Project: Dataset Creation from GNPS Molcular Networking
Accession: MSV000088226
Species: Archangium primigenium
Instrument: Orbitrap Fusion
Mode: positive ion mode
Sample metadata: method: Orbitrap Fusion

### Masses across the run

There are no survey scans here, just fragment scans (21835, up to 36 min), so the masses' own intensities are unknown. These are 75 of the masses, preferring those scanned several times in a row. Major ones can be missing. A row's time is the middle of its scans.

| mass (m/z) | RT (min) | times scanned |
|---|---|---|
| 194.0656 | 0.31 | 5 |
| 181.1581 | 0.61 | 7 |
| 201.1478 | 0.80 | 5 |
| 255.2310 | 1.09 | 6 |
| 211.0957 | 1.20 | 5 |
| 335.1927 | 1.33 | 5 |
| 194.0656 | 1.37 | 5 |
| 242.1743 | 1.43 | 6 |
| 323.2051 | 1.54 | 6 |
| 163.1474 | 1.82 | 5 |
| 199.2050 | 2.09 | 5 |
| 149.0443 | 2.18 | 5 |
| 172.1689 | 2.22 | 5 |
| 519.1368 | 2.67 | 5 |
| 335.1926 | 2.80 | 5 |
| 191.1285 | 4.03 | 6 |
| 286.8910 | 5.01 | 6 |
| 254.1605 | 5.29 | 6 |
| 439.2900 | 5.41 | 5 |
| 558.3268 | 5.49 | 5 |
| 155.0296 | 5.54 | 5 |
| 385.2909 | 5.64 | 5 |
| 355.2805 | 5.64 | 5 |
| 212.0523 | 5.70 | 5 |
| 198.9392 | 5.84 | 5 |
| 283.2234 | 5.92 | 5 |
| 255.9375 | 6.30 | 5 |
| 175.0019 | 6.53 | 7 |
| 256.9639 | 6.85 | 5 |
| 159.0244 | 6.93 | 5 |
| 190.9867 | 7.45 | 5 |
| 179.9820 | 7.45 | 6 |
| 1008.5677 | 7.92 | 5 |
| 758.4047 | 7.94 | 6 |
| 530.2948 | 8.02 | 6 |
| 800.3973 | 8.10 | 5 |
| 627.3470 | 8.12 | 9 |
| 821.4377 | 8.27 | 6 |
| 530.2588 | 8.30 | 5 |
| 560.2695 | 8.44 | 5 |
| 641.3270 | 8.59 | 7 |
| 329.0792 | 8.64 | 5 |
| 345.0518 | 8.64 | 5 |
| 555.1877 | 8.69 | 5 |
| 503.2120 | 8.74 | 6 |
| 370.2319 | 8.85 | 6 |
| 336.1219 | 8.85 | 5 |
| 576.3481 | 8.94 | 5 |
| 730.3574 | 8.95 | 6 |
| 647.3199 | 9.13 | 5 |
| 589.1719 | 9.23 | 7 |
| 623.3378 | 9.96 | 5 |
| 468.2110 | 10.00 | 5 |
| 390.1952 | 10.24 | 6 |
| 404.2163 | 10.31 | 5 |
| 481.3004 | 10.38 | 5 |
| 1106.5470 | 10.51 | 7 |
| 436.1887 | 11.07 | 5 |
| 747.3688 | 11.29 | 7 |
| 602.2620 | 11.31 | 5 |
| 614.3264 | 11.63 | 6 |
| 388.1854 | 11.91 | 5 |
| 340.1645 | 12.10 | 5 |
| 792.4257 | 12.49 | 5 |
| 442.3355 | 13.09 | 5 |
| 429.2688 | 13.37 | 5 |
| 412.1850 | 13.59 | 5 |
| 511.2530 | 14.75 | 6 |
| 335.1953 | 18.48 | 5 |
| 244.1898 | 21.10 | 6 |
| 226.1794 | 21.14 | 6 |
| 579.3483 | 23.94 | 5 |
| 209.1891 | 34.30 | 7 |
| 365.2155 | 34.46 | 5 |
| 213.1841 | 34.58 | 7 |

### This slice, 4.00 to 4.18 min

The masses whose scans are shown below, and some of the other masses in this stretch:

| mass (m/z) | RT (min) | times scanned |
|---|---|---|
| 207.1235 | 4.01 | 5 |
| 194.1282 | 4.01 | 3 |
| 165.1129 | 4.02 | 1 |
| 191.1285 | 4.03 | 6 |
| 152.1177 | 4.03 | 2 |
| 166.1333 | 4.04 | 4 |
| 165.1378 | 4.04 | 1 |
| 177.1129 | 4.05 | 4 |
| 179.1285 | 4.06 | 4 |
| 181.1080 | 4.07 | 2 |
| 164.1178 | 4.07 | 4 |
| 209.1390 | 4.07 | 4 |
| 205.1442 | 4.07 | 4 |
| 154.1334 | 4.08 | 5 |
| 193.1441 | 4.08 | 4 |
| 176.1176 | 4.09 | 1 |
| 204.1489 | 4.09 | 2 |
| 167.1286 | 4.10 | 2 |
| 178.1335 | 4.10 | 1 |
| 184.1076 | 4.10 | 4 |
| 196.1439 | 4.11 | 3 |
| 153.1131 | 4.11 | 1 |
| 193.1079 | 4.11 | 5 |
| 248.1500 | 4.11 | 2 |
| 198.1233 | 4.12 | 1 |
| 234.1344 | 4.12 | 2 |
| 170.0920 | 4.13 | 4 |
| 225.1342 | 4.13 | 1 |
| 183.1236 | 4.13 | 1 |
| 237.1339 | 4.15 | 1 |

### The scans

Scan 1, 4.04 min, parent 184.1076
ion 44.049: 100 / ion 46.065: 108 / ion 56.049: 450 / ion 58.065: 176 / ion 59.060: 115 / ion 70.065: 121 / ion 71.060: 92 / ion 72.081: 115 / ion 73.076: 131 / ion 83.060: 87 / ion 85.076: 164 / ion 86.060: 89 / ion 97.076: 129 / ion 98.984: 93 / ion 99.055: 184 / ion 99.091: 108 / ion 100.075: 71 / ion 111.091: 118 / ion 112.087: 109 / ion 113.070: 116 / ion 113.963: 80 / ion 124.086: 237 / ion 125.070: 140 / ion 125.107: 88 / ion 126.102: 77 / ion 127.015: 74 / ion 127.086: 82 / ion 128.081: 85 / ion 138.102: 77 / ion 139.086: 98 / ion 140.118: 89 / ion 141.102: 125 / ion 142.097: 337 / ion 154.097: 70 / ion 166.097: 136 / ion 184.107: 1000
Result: Ion formula C8H14N3O2+; adduct and structure open. Confidence 0.99.
Fragment ions:
- m/z 44.049 C2H6N+
- m/z 46.065 C2H8N+
- m/z 56.049 C3H6N+
- m/z 58.065 C3H8N+
- m/z 59.060 C2H7N2+
- m/z 70.065 C4H8N+
- m/z 71.060 C3H7N2+
- m/z 72.081 C4H10N+
- m/z 73.076 C3H9N2+
- m/z 83.060 C4H7N2+
- m/z 85.076 C4H9N2+ (loss of C4H5NO2)
- m/z 86.060 C4H8NO+ (loss of C4H6N2O)
- m/z 97.076 C5H9N2+ (loss of C3H5NO2)
- m/z 99.055 C4H7N2O+ (loss of C4H7NO)
- m/z 99.091 C5H11N2+ (loss of C3H3NO2)
- m/z 100.075 C5H10NO+ (loss of C3H4N2O)
- m/z 111.091 C6H11N2+ (loss of C2H3NO2)
- m/z 112.087 C5H10N3+ (loss of C3H4O2)
- m/z 113.070 C5H9N2O+ (loss of C3H5NO)
- m/z 124.086 C6H10N3+ (loss of C2H4O2)
- m/z 125.070 C6H9N2O+ (loss of C2H5NO)
- m/z 125.107 C7H13N2+ (loss of CHNO2)
- m/z 126.102 C6H12N3+ (loss of C2H2O2)
- m/z 127.086 C6H11N2O+ (loss of C2H3NO)
- m/z 128.081 C5H10N3O+ (loss of C3H4O)
- m/z 138.102 C7H12N3+ (loss of CH2O2)
- m/z 139.086 C7H11N2O+ (loss of CH3NO)
- m/z 140.118 C7H14N3+ (loss of CO2)
- m/z 141.102 C7H13N2O+ (loss of HNCO)
- m/z 142.097 C6H12N3O+ (loss of C2H2O)
- m/z 154.097 C7H12N3O+ (loss of CH2O)
- m/z 166.097 C8H12N3O+ (loss of H2O)
- m/z 184.107 C8H14N3O2+ precursor

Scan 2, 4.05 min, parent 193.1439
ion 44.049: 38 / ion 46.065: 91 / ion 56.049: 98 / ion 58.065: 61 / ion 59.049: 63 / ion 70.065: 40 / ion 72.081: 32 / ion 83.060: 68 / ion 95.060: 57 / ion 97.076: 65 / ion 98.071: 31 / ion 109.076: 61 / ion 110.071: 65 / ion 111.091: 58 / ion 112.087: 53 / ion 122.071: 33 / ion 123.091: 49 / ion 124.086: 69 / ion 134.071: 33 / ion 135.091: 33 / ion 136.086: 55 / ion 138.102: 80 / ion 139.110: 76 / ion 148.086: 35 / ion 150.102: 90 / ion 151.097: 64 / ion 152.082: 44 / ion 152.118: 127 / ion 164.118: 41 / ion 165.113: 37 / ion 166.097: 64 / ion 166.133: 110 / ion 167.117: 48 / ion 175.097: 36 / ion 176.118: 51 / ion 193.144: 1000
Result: Best ion formula, uncertain: C10H17N4+. Confidence 0.53.
Fragment ions:
- m/z 44.049 C2H6N+
- m/z 46.065 C2H8N+
- m/z 56.049 C3H6N+
- m/z 58.065 C3H8N+
- m/z 70.065 C4H8N+
- m/z 72.081 C4H10N+
- m/z 83.060 C4H7N2+
- m/z 95.060 C5H7N2+ (loss of C5H10N2)
- m/z 97.076 C5H9N2+ (loss of C5H8N2)
- m/z 98.071 C4H8N3+ (loss of C6H9N)
- m/z 109.076 C6H9N2+ (loss of C4H8N2)
- m/z 110.071 C5H8N3+ (loss of C5H9N)
- m/z 111.091 C6H11N2+ (loss of C4H6N2)
- m/z 112.087 C5H10N3+ (loss of C5H7N)
- m/z 122.071 C6H8N3+ (loss of C4H9N)
- m/z 123.091 C7H11N2+ (loss of C3H6N2)
- m/z 124.086 C6H10N3+ (loss of C4H7N)
- m/z 134.071 C7H8N3+ (loss of C3H9N)
- m/z 135.091 C8H11N2+ (loss of C2H6N2)
- m/z 136.086 C7H10N3+ (loss of C3H7N)
- m/z 138.102 C7H12N3+ (loss of C3H5N)
- m/z 148.086 C8H10N3+ (loss of C2H7N)
- m/z 150.102 C8H12N3+ (loss of C2H5N)
- m/z 151.097 C7H11N4+ (loss of C3H6)
- m/z 152.118 C8H14N3+ (loss of C2H3N)
- m/z 164.118 C9H14N3+ (loss of CH3N)
- m/z 165.113 C8H13N4+ (loss of C2H4)
- m/z 166.133 C9H16N3+ (loss of HCN)
- m/z 176.118 C10H14N3+ (loss of NH3)
- m/z 193.144 C10H17N4+ precursor

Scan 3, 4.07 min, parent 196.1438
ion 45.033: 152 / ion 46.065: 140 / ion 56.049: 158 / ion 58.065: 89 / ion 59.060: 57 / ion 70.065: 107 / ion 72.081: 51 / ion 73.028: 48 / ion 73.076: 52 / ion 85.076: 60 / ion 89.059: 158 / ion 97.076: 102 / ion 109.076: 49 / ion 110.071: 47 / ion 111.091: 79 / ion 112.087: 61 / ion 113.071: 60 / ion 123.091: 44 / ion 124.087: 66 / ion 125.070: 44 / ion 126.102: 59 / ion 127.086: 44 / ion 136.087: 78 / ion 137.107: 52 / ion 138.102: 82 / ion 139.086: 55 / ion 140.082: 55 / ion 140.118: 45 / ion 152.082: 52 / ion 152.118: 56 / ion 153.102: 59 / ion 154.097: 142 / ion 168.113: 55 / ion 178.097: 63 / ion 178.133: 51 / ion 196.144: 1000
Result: Ion formula C10H18N3O+; adduct and structure open. This ion alone may not settle the call. Confidence 0.96.
Fragment ions:
- m/z 45.033 C2H5O+
- m/z 46.065 C2H8N+
- m/z 56.049 C3H6N+
- m/z 58.065 C3H8N+
- m/z 59.060 C2H7N2+
- m/z 70.065 C4H8N+
- m/z 72.081 C4H10N+
- m/z 73.076 C3H9N2+
- m/z 85.076 C4H9N2+
- m/z 97.076 C5H9N2+ (loss of C5H9NO)
- m/z 109.076 C6H9N2+ (loss of C4H9NO)
- m/z 110.071 C5H8N3+ (loss of C5H10O)
- m/z 111.091 C6H11N2+ (loss of C4H7NO)
- m/z 112.087 C5H10N3+ (loss of C5H8O)
- m/z 113.071 C5H9N2O+ (loss of C5H9N)
- m/z 123.091 C7H11N2+ (loss of C3H7NO)
- m/z 124.087 C6H10N3+ (loss of C4H8O)
- m/z 125.070 C6H9N2O+ (loss of C4H9N)
- m/z 126.102 C6H12N3+ (loss of C4H6O)
- m/z 127.086 C6H11N2O+ (loss of C4H7N)
- m/z 136.087 C7H10N3+ (loss of C3H8O)
- m/z 137.107 C8H13N2+ (loss of C2H5NO)
- m/z 138.102 C7H12N3+ (loss of C3H6O)
- m/z 139.086 C7H11N2O+ (loss of C3H7N)
- m/z 140.082 C6H10N3O+ (loss of C4H8)
- m/z 140.118 C7H14N3+ (loss of C3H4O)
- m/z 152.082 C7H10N3O+ (loss of C3H8)
- m/z 152.118 C8H14N3+ (loss of C2H4O)
- m/z 153.102 C8H13N2O+ (loss of C2H5N)
- m/z 154.097 C7H12N3O+ (loss of C3H6)
- m/z 168.113 C8H14N3O+ (loss of C2H4)
- m/z 178.133 C10H16N3+ (loss of H2O)
- m/z 196.144 C10H18N3O+ precursor

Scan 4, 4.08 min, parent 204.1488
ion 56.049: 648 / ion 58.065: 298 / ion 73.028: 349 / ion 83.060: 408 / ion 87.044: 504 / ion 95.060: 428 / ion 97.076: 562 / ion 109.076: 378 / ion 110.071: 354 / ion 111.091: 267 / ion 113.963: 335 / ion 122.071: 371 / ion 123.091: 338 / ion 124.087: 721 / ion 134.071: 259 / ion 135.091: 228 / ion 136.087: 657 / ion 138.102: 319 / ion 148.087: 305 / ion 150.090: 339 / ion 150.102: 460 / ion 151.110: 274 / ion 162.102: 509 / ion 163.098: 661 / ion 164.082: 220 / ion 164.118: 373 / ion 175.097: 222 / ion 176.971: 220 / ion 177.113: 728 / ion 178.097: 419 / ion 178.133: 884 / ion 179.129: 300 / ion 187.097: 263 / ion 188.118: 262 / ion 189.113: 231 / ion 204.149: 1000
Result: Best ion formula, uncertain: C12H18N3+. Confidence 0.53.
Fragment ions:
- m/z 56.049 C3H6N+
- m/z 58.065 C3H8N+
- m/z 83.060 C4H7N2+
- m/z 95.060 C5H7N2+
- m/z 97.076 C5H9N2+
- m/z 109.076 C6H9N2+ (loss of C6H9N)
- m/z 110.071 C5H8N3+ (loss of C7H10)
- m/z 111.091 C6H11N2+ (loss of C6H7N)
- m/z 122.071 C6H8N3+ (loss of C6H10)
- m/z 123.091 C7H11N2+ (loss of C5H7N)
- m/z 124.087 C6H10N3+ (loss of C6H8)
- m/z 134.071 C7H8N3+ (loss of C5H10)
- m/z 135.091 C8H11N2+ (loss of C4H7N)
- m/z 136.087 C7H10N3+ (loss of C5H8)
- m/z 138.102 C7H12N3+ (loss of C5H6)
- m/z 148.087 C8H10N3+ (loss of C4H8)
- m/z 150.102 C8H12N3+ (loss of C4H6)
- m/z 151.110 C8H13N3+•
- m/z 162.102 C9H12N3+ (loss of C3H6)
- m/z 164.118 C9H14N3+ (loss of C3H4)
- m/z 178.133 C10H16N3+ (loss of C2H2)
- m/z 188.118 C11H14N3+ (loss of CH4)
- m/z 204.149 C12H18N3+ precursor

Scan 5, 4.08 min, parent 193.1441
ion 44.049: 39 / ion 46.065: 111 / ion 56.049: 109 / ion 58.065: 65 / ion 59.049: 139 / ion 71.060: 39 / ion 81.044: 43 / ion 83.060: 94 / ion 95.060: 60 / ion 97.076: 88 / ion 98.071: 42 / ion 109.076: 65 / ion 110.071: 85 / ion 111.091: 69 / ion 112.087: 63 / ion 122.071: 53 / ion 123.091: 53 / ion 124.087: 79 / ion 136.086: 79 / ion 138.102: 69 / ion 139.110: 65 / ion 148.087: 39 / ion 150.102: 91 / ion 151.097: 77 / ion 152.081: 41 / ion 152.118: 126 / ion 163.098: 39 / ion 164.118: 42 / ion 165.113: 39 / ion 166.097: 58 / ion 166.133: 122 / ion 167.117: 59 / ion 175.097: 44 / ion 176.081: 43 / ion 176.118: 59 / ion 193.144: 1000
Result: Best ion formula, uncertain: C10H17N4+. Confidence 0.53.
Fragment ions:
- m/z 44.049 C2H6N+
- m/z 46.065 C2H8N+
- m/z 56.049 C3H6N+
- m/z 58.065 C3H8N+
- m/z 71.060 C3H7N2+
- m/z 81.044 C4H5N2+
- m/z 83.060 C4H7N2+
- m/z 95.060 C5H7N2+ (loss of C5H10N2)
- m/z 97.076 C5H9N2+ (loss of C5H8N2)
- m/z 98.071 C4H8N3+ (loss of C6H9N)
- m/z 109.076 C6H9N2+ (loss of C4H8N2)
- m/z 110.071 C5H8N3+ (loss of C5H9N)
- m/z 111.091 C6H11N2+ (loss of C4H6N2)
- m/z 112.087 C5H10N3+ (loss of C5H7N)
- m/z 122.071 C6H8N3+ (loss of C4H9N)
- m/z 123.091 C7H11N2+ (loss of C3H6N2)
- m/z 124.087 C6H10N3+ (loss of C4H7N)
- m/z 136.086 C7H10N3+ (loss of C3H7N)
- m/z 138.102 C7H12N3+ (loss of C3H5N)
- m/z 148.087 C8H10N3+ (loss of C2H7N)
- m/z 150.102 C8H12N3+ (loss of C2H5N)
- m/z 151.097 C7H11N4+ (loss of C3H6)
- m/z 152.118 C8H14N3+ (loss of C2H3N)
- m/z 163.098 C8H11N4+ (loss of C2H6)
- m/z 164.118 C9H14N3+ (loss of CH3N)
- m/z 165.113 C8H13N4+ (loss of C2H4)
- m/z 166.133 C9H16N3+ (loss of HCN)
- m/z 176.118 C10H14N3+ (loss of NH3)
- m/z 193.144 C10H17N4+ precursor

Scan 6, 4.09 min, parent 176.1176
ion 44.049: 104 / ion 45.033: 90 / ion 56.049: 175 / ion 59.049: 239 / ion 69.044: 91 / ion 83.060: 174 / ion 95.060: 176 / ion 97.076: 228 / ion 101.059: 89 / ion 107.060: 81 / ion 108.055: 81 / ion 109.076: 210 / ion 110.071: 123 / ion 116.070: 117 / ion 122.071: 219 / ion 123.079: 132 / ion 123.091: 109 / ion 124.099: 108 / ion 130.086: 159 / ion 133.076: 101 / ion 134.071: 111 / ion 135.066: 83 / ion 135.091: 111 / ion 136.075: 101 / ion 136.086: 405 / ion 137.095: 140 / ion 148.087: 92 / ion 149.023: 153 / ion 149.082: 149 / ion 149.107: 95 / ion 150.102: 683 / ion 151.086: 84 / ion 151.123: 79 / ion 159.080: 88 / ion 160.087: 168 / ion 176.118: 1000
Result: Likely formula C10H13N3 ([M+H]+, ion C10H14N3+). Confidence 0.81.
Fragment ions:
- m/z 44.049 C2H6N+
- m/z 56.049 C3H6N+
- m/z 69.044 C3H5N2+
- m/z 83.060 C4H7N2+ (loss of C6H7N)
- m/z 95.060 C5H7N2+ (loss of C5H7N)
- m/z 97.076 C5H9N2+ (loss of C5H5N)
- m/z 107.060 C6H7N2+ (loss of C4H7N)
- m/z 108.055 C5H6N3+ (loss of C5H8)
- m/z 109.076 C6H9N2+ (loss of C4H5N)
- m/z 110.071 C5H8N3+ (loss of C5H6)
- m/z 122.071 C6H8N3+ (loss of C4H6)
- m/z 123.079 C6H9N3+•
- m/z 123.091 C7H11N2+ (loss of C3H3N)
- m/z 133.076 C8H9N2+ (loss of C2H5N)
- m/z 134.071 C7H8N3+ (loss of C3H6)
- m/z 135.091 C8H11N2+ (loss of C2H3N)
- m/z 136.086 C7H10N3+ (loss of C3H4)
- m/z 137.095 C7H11N3+•
- m/z 148.087 C8H10N3+ (loss of C2H4)
- m/z 149.107 C9H13N2+ (loss of HCN)
- m/z 150.102 C8H12N3+ (loss of C2H2)
- m/z 160.087 C9H10N3+ (loss of CH4)
- m/z 176.118 C10H14N3+ precursor

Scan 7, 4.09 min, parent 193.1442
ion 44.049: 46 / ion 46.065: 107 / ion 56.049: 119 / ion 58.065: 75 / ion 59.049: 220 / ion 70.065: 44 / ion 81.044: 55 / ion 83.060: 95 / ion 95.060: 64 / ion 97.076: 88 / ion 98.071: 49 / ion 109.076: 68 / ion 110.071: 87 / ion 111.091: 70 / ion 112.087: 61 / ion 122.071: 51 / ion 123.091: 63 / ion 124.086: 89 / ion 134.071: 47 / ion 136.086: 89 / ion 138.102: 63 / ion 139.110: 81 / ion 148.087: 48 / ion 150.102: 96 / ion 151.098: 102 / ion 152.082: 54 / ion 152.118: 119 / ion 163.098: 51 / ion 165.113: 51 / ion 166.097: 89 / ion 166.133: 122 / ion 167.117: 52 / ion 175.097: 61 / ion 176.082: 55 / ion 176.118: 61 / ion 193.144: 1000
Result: Comes out with scan 6, and the two masses fit one molecule, C10H13N3, as [M+H]+ there and [M+NH4]+ here. So this ion is probably C10H17N4+.
Fragment ions:
- m/z 44.049 C2H6N+
- m/z 46.065 C2H8N+
- m/z 56.049 C3H6N+
- m/z 58.065 C3H8N+
- m/z 70.065 C4H8N+
- m/z 81.044 C4H5N2+
- m/z 83.060 C4H7N2+
- m/z 95.060 C5H7N2+ (loss of C5H10N2)
- m/z 97.076 C5H9N2+ (loss of C5H8N2)
- m/z 98.071 C4H8N3+ (loss of C6H9N)
- m/z 109.076 C6H9N2+ (loss of C4H8N2)
- m/z 110.071 C5H8N3+ (loss of C5H9N)
- m/z 111.091 C6H11N2+ (loss of C4H6N2)
- m/z 112.087 C5H10N3+ (loss of C5H7N)
- m/z 122.071 C6H8N3+ (loss of C4H9N)
- m/z 123.091 C7H11N2+ (loss of C3H6N2)
- m/z 124.086 C6H10N3+ (loss of C4H7N)
- m/z 134.071 C7H8N3+ (loss of C3H9N)
- m/z 136.086 C7H10N3+ (loss of C3H7N)
- m/z 138.102 C7H12N3+ (loss of C3H5N)
- m/z 148.087 C8H10N3+ (loss of C2H7N)
- m/z 150.102 C8H12N3+ (loss of C2H5N)
- m/z 151.098 C7H11N4+ (loss of C3H6)
- m/z 152.118 C8H14N3+ (loss of C2H3N)
- m/z 163.098 C8H11N4+ (loss of C2H6)
- m/z 165.113 C8H13N4+ (loss of C2H4)
- m/z 166.133 C9H16N3+ (loss of HCN)
- m/z 176.118 C10H14N3+ (loss of NH3)
- m/z 193.144 C10H17N4+ precursor

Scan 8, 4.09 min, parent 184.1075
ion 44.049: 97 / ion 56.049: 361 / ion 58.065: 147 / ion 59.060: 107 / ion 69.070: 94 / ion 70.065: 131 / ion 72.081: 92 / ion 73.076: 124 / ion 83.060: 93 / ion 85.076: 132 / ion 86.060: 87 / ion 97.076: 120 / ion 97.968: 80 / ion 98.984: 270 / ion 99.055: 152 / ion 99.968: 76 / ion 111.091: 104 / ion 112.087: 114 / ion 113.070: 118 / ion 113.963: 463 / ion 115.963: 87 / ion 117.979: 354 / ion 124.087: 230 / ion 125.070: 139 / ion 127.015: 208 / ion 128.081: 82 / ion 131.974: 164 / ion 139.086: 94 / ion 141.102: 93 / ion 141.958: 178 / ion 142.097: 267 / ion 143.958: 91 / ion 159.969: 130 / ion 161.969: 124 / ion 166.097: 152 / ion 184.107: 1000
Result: Ion formula C8H14N3O2+; adduct and structure open. This scan alone may not settle the call. Confidence 0.97.
Fragment ions:
- m/z 44.049 C2H6N+
- m/z 56.049 C3H6N+
- m/z 58.065 C3H8N+
- m/z 59.060 C2H7N2+
- m/z 69.070 C5H9+
- m/z 70.065 C4H8N+
- m/z 72.081 C4H10N+
- m/z 73.076 C3H9N2+
- m/z 83.060 C4H7N2+
- m/z 85.076 C4H9N2+ (loss of C4H5NO2)
- m/z 86.060 C4H8NO+ (loss of C4H6N2O)
- m/z 97.076 C5H9N2+ (loss of C3H5NO2)
- m/z 99.055 C4H7N2O+ (loss of C4H7NO)
- m/z 111.091 C6H11N2+ (loss of C2H3NO2)
- m/z 112.087 C5H10N3+ (loss of C3H4O2)
- m/z 113.070 C5H9N2O+ (loss of C3H5NO)
- m/z 124.087 C6H10N3+ (loss of C2H4O2)
- m/z 125.070 C6H9N2O+ (loss of C2H5NO)
- m/z 128.081 C5H10N3O+ (loss of C3H4O)
- m/z 139.086 C7H11N2O+ (loss of CH3NO)
- m/z 141.102 C7H13N2O+ (loss of HNCO)
- m/z 142.097 C6H12N3O+ (loss of C2H2O)
- m/z 166.097 C8H12N3O+ (loss of H2O)
- m/z 184.107 C8H14N3O2+ precursor

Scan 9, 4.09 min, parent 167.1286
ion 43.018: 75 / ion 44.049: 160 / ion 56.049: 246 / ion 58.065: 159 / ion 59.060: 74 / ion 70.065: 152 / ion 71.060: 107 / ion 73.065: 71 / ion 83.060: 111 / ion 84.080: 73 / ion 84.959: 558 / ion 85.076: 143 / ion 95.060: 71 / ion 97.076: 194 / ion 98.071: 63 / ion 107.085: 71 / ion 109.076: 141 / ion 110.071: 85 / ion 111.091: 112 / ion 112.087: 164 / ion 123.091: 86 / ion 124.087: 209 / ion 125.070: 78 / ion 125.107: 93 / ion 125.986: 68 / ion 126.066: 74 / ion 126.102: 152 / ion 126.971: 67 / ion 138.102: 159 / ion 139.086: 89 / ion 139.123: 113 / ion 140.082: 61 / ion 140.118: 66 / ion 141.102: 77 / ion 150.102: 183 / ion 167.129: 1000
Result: Likely formula C8H14N4 ([M+H]+, ion C8H15N4+). Confidence 0.75.
Fragment ions:
- m/z 44.049 C2H6N+
- m/z 56.049 C3H6N+
- m/z 58.065 C3H8N+
- m/z 59.060 C2H7N2+
- m/z 70.065 C4H8N+ (loss of C4H7N3)
- m/z 71.060 C3H7N2+ (loss of C5H8N2)
- m/z 83.060 C4H7N2+ (loss of C4H8N2)
- m/z 84.080 C5H10N+ (loss of C3H5N3)
- m/z 85.076 C4H9N2+ (loss of C4H6N2)
- m/z 95.060 C5H7N2+ (loss of C3H8N2)
- m/z 97.076 C5H9N2+ (loss of C3H6N2)
- m/z 98.071 C4H8N3+ (loss of C4H7N)
- m/z 109.076 C6H9N2+ (loss of C2H6N2)
- m/z 110.071 C5H8N3+ (loss of C3H7N)
- m/z 111.091 C6H11N2+ (loss of C2H4N2)
- m/z 112.087 C5H10N3+ (loss of C3H5N)
- m/z 123.091 C7H11N2+ (loss of CH4N2)
- m/z 124.087 C6H10N3+ (loss of C2H5N)
- m/z 125.107 C7H13N2+ (loss of CH2N2)
- m/z 126.102 C6H12N3+ (loss of C2H3N)
- m/z 138.102 C7H12N3+ (loss of CH3N)
- m/z 140.118 C7H14N3+ (loss of HCN)
- m/z 150.102 C8H12N3+ (loss of NH3)
- m/z 167.129 C8H15N4+ precursor

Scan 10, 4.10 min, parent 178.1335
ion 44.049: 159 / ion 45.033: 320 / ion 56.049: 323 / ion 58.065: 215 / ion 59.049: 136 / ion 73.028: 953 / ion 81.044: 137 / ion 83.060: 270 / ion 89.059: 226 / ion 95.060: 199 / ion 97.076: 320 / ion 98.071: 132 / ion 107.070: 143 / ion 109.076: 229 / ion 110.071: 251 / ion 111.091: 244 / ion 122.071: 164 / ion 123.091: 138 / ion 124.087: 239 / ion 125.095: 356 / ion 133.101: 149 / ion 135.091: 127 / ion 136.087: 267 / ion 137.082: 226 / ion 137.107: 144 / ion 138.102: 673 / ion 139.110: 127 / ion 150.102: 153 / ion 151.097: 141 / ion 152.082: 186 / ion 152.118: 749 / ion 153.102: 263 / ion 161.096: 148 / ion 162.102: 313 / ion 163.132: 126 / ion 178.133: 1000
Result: Best ion formula, uncertain: C10H16N3+. The call may need more than this one scan. Confidence 0.65.
Fragment ions:
- m/z 44.049 C2H6N+
- m/z 56.049 C3H6N+
- m/z 58.065 C3H8N+
- m/z 81.044 C4H5N2+ (loss of C6H11N)
- m/z 83.060 C4H7N2+ (loss of C6H9N)
- m/z 95.060 C5H7N2+ (loss of C5H9N)
- m/z 97.076 C5H9N2+ (loss of C5H7N)
- m/z 98.071 C4H8N3+ (loss of C6H8)
- m/z 109.076 C6H9N2+ (loss of C4H7N)
- m/z 110.071 C5H8N3+ (loss of C5H8)
- m/z 111.091 C6H11N2+ (loss of C4H5N)
- m/z 122.071 C6H8N3+ (loss of C4H8)
- m/z 123.091 C7H11N2+ (loss of C3H5N)
- m/z 124.087 C6H10N3+ (loss of C4H6)
- m/z 135.091 C8H11N2+ (loss of C2H5N)
- m/z 136.087 C7H10N3+ (loss of C3H6)
- m/z 137.107 C8H13N2+ (loss of C2H3N)
- m/z 138.102 C7H12N3+ (loss of C3H4)
- m/z 150.102 C8H12N3+ (loss of C2H4)
- m/z 152.118 C8H14N3+ (loss of C2H2)
- m/z 162.102 C9H12N3+ (loss of CH4)
- m/z 178.133 C10H16N3+ precursor

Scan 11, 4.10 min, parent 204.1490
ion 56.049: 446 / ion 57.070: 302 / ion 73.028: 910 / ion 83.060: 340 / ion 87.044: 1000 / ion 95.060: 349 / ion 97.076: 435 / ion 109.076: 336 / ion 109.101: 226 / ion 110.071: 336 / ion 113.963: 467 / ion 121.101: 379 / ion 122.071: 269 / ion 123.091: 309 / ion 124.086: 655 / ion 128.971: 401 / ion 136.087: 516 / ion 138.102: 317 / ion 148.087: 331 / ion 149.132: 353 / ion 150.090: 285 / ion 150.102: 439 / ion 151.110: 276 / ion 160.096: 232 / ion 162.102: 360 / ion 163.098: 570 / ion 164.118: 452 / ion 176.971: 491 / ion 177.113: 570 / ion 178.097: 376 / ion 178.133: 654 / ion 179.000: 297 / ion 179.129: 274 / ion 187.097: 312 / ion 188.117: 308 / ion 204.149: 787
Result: Best ion formula, uncertain: C12H18N3+. Confidence 0.53.
Fragment ions:
- m/z 56.049 C3H6N+
- m/z 57.070 C4H9+
- m/z 83.060 C4H7N2+
- m/z 95.060 C5H7N2+
- m/z 97.076 C5H9N2+
- m/z 109.076 C6H9N2+ (loss of C6H9N)
- m/z 109.101 C8H13+ (loss of C4H5N3)
- m/z 110.071 C5H8N3+ (loss of C7H10)
- m/z 121.101 C9H13+ (loss of C3H5N3)
- m/z 122.071 C6H8N3+ (loss of C6H10)
- m/z 123.091 C7H11N2+ (loss of C5H7N)
- m/z 124.086 C6H10N3+ (loss of C6H8)
- m/z 136.087 C7H10N3+ (loss of C5H8)
- m/z 138.102 C7H12N3+ (loss of C5H6)
- m/z 148.087 C8H10N3+ (loss of C4H8)
- m/z 149.132 C11H17+ (loss of CHN3)
- m/z 150.102 C8H12N3+ (loss of C4H6)
- m/z 151.110 C8H13N3+•
- m/z 162.102 C9H12N3+ (loss of C3H6)
- m/z 164.118 C9H14N3+ (loss of C3H4)
- m/z 178.133 C10H16N3+ (loss of C2H2)
- m/z 188.117 C11H14N3+ (loss of CH4)
- m/z 204.149 C12H18N3+ precursor

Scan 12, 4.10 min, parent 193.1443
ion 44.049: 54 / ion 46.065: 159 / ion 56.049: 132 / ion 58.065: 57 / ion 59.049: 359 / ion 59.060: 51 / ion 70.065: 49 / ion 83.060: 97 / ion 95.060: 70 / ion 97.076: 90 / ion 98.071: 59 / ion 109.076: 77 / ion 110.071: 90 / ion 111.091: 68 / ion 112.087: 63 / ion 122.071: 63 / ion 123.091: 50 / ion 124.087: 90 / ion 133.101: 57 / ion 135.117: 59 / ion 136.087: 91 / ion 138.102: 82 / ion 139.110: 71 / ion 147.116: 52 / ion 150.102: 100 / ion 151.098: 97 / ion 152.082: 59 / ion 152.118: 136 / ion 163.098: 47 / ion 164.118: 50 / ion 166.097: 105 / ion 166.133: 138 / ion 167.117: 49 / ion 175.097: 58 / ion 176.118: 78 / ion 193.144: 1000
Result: Elutes with scan 6, and the two masses fit one molecule, C10H13N3, as [M+H]+ there and [M+NH4]+ here. So this ion is probably C10H17N4+.
Fragment ions:
- m/z 44.049 C2H6N+
- m/z 46.065 C2H8N+
- m/z 56.049 C3H6N+
- m/z 58.065 C3H8N+
- m/z 59.060 C2H7N2+
- m/z 70.065 C4H8N+
- m/z 83.060 C4H7N2+
- m/z 95.060 C5H7N2+ (loss of C5H10N2)
- m/z 97.076 C5H9N2+ (loss of C5H8N2)
- m/z 98.071 C4H8N3+ (loss of C6H9N)
- m/z 109.076 C6H9N2+ (loss of C4H8N2)
- m/z 110.071 C5H8N3+ (loss of C5H9N)
- m/z 111.091 C6H11N2+ (loss of C4H6N2)
- m/z 112.087 C5H10N3+ (loss of C5H7N)
- m/z 122.071 C6H8N3+ (loss of C4H9N)
- m/z 123.091 C7H11N2+ (loss of C3H6N2)
- m/z 124.087 C6H10N3+ (loss of C4H7N)
- m/z 136.087 C7H10N3+ (loss of C3H7N)
- m/z 138.102 C7H12N3+ (loss of C3H5N)
- m/z 150.102 C8H12N3+ (loss of C2H5N)
- m/z 151.098 C7H11N4+ (loss of C3H6)
- m/z 152.118 C8H14N3+ (loss of C2H3N)
- m/z 163.098 C8H11N4+ (loss of C2H6)
- m/z 164.118 C9H14N3+ (loss of CH3N)
- m/z 166.133 C9H16N3+ (loss of HCN)
- m/z 176.118 C10H14N3+ (loss of NH3)
- m/z 193.144 C10H17N4+ precursor

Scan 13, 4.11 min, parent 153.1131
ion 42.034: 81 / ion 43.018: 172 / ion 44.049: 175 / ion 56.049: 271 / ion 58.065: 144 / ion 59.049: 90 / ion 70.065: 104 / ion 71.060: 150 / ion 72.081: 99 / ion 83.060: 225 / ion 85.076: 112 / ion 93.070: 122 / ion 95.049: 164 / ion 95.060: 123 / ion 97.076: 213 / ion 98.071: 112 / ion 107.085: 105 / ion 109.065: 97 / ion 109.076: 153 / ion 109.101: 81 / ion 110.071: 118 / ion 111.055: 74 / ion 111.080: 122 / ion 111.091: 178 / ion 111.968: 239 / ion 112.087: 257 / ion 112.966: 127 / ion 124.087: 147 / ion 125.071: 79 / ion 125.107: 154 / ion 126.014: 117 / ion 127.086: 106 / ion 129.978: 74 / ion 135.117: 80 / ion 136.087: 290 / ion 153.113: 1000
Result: Best ion formula, uncertain: C7H13N4+. Confidence 0.89.
Fragment ions:
- m/z 42.034 C2H4N+
- m/z 44.049 C2H6N+
- m/z 56.049 C3H6N+ (loss of C4H7N3)
- m/z 58.065 C3H8N+ (loss of C4H5N3)
- m/z 70.065 C4H8N+ (loss of C3H5N3)
- m/z 71.060 C3H7N2+ (loss of C4H6N2)
- m/z 72.081 C4H10N+ (loss of C3H3N3)
- m/z 83.060 C4H7N2+ (loss of C3H6N2)
- m/z 85.076 C4H9N2+ (loss of C3H4N2)
- m/z 95.060 C5H7N2+ (loss of C2H6N2)
- m/z 97.076 C5H9N2+ (loss of C2H4N2)
- m/z 98.071 C4H8N3+ (loss of C3H5N)
- m/z 109.076 C6H9N2+ (loss of CH4N2)
- m/z 110.071 C5H8N3+ (loss of C2H5N)
- m/z 111.091 C6H11N2+ (loss of CH2N2)
- m/z 112.087 C5H10N3+ (loss of C2H3N)
- m/z 124.087 C6H10N3+ (loss of CH3N)
- m/z 136.087 C7H10N3+ (loss of NH3)
- m/z 153.113 C7H13N4+ precursor

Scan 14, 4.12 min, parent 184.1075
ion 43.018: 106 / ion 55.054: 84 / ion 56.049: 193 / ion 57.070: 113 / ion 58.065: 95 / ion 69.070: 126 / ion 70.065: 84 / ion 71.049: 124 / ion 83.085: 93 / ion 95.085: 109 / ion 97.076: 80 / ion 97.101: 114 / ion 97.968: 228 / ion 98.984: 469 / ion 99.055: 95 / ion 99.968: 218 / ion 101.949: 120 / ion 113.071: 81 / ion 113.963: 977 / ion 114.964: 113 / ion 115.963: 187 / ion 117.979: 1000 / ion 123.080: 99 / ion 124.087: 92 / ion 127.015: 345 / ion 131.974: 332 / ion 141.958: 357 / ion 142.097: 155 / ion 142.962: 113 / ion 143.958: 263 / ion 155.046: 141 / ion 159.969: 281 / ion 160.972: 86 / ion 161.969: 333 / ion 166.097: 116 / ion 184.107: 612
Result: Ion formula C8H14N3O2+; adduct and structure open. This scan alone may not settle the call. Much of the strong signal is not assigned to this ion.

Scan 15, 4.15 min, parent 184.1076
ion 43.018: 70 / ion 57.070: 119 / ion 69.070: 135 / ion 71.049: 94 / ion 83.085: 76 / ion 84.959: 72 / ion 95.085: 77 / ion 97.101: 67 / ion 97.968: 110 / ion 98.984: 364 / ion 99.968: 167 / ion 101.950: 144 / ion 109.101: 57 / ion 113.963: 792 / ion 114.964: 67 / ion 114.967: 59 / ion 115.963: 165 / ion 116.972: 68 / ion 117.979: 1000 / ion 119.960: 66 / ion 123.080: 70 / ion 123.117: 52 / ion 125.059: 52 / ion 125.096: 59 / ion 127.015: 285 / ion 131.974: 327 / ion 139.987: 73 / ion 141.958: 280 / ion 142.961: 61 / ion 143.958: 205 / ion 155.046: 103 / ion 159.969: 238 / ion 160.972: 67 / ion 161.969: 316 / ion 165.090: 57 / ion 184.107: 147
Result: Ion formula C8H14N3O2+; adduct and structure open. This scan alone may not settle the call. Much of the strong signal is not assigned to this ion.

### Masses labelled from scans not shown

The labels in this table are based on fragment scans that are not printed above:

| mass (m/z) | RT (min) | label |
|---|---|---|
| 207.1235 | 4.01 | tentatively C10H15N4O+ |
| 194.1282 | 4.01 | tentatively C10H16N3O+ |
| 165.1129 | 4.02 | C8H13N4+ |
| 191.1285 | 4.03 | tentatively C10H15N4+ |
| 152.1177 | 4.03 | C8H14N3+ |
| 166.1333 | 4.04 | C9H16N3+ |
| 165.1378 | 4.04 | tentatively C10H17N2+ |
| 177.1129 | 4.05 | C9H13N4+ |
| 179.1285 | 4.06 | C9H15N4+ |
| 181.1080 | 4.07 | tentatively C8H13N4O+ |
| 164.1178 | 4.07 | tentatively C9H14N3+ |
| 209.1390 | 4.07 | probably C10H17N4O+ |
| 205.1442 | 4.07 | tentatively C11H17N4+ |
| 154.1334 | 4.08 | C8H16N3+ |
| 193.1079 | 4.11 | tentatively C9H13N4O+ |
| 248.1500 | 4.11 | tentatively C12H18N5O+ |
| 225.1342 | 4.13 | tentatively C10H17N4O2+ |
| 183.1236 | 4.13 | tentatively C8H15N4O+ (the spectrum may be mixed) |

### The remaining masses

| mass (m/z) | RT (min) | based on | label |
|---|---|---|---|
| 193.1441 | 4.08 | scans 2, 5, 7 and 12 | tentatively C10H17N4+ |
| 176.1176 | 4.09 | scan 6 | probably C10H13N3 [M+H]+ |
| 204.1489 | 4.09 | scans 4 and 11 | tentatively C12H18N3+ |
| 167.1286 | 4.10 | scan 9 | probably C8H14N4 [M+H]+ |
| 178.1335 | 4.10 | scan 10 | tentatively C10H16N3+ |
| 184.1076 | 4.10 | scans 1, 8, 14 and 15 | C8H14N3O2+ |
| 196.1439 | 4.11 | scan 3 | probably C10H18N3O+ |
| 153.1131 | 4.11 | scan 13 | tentatively C7H13N4+ |
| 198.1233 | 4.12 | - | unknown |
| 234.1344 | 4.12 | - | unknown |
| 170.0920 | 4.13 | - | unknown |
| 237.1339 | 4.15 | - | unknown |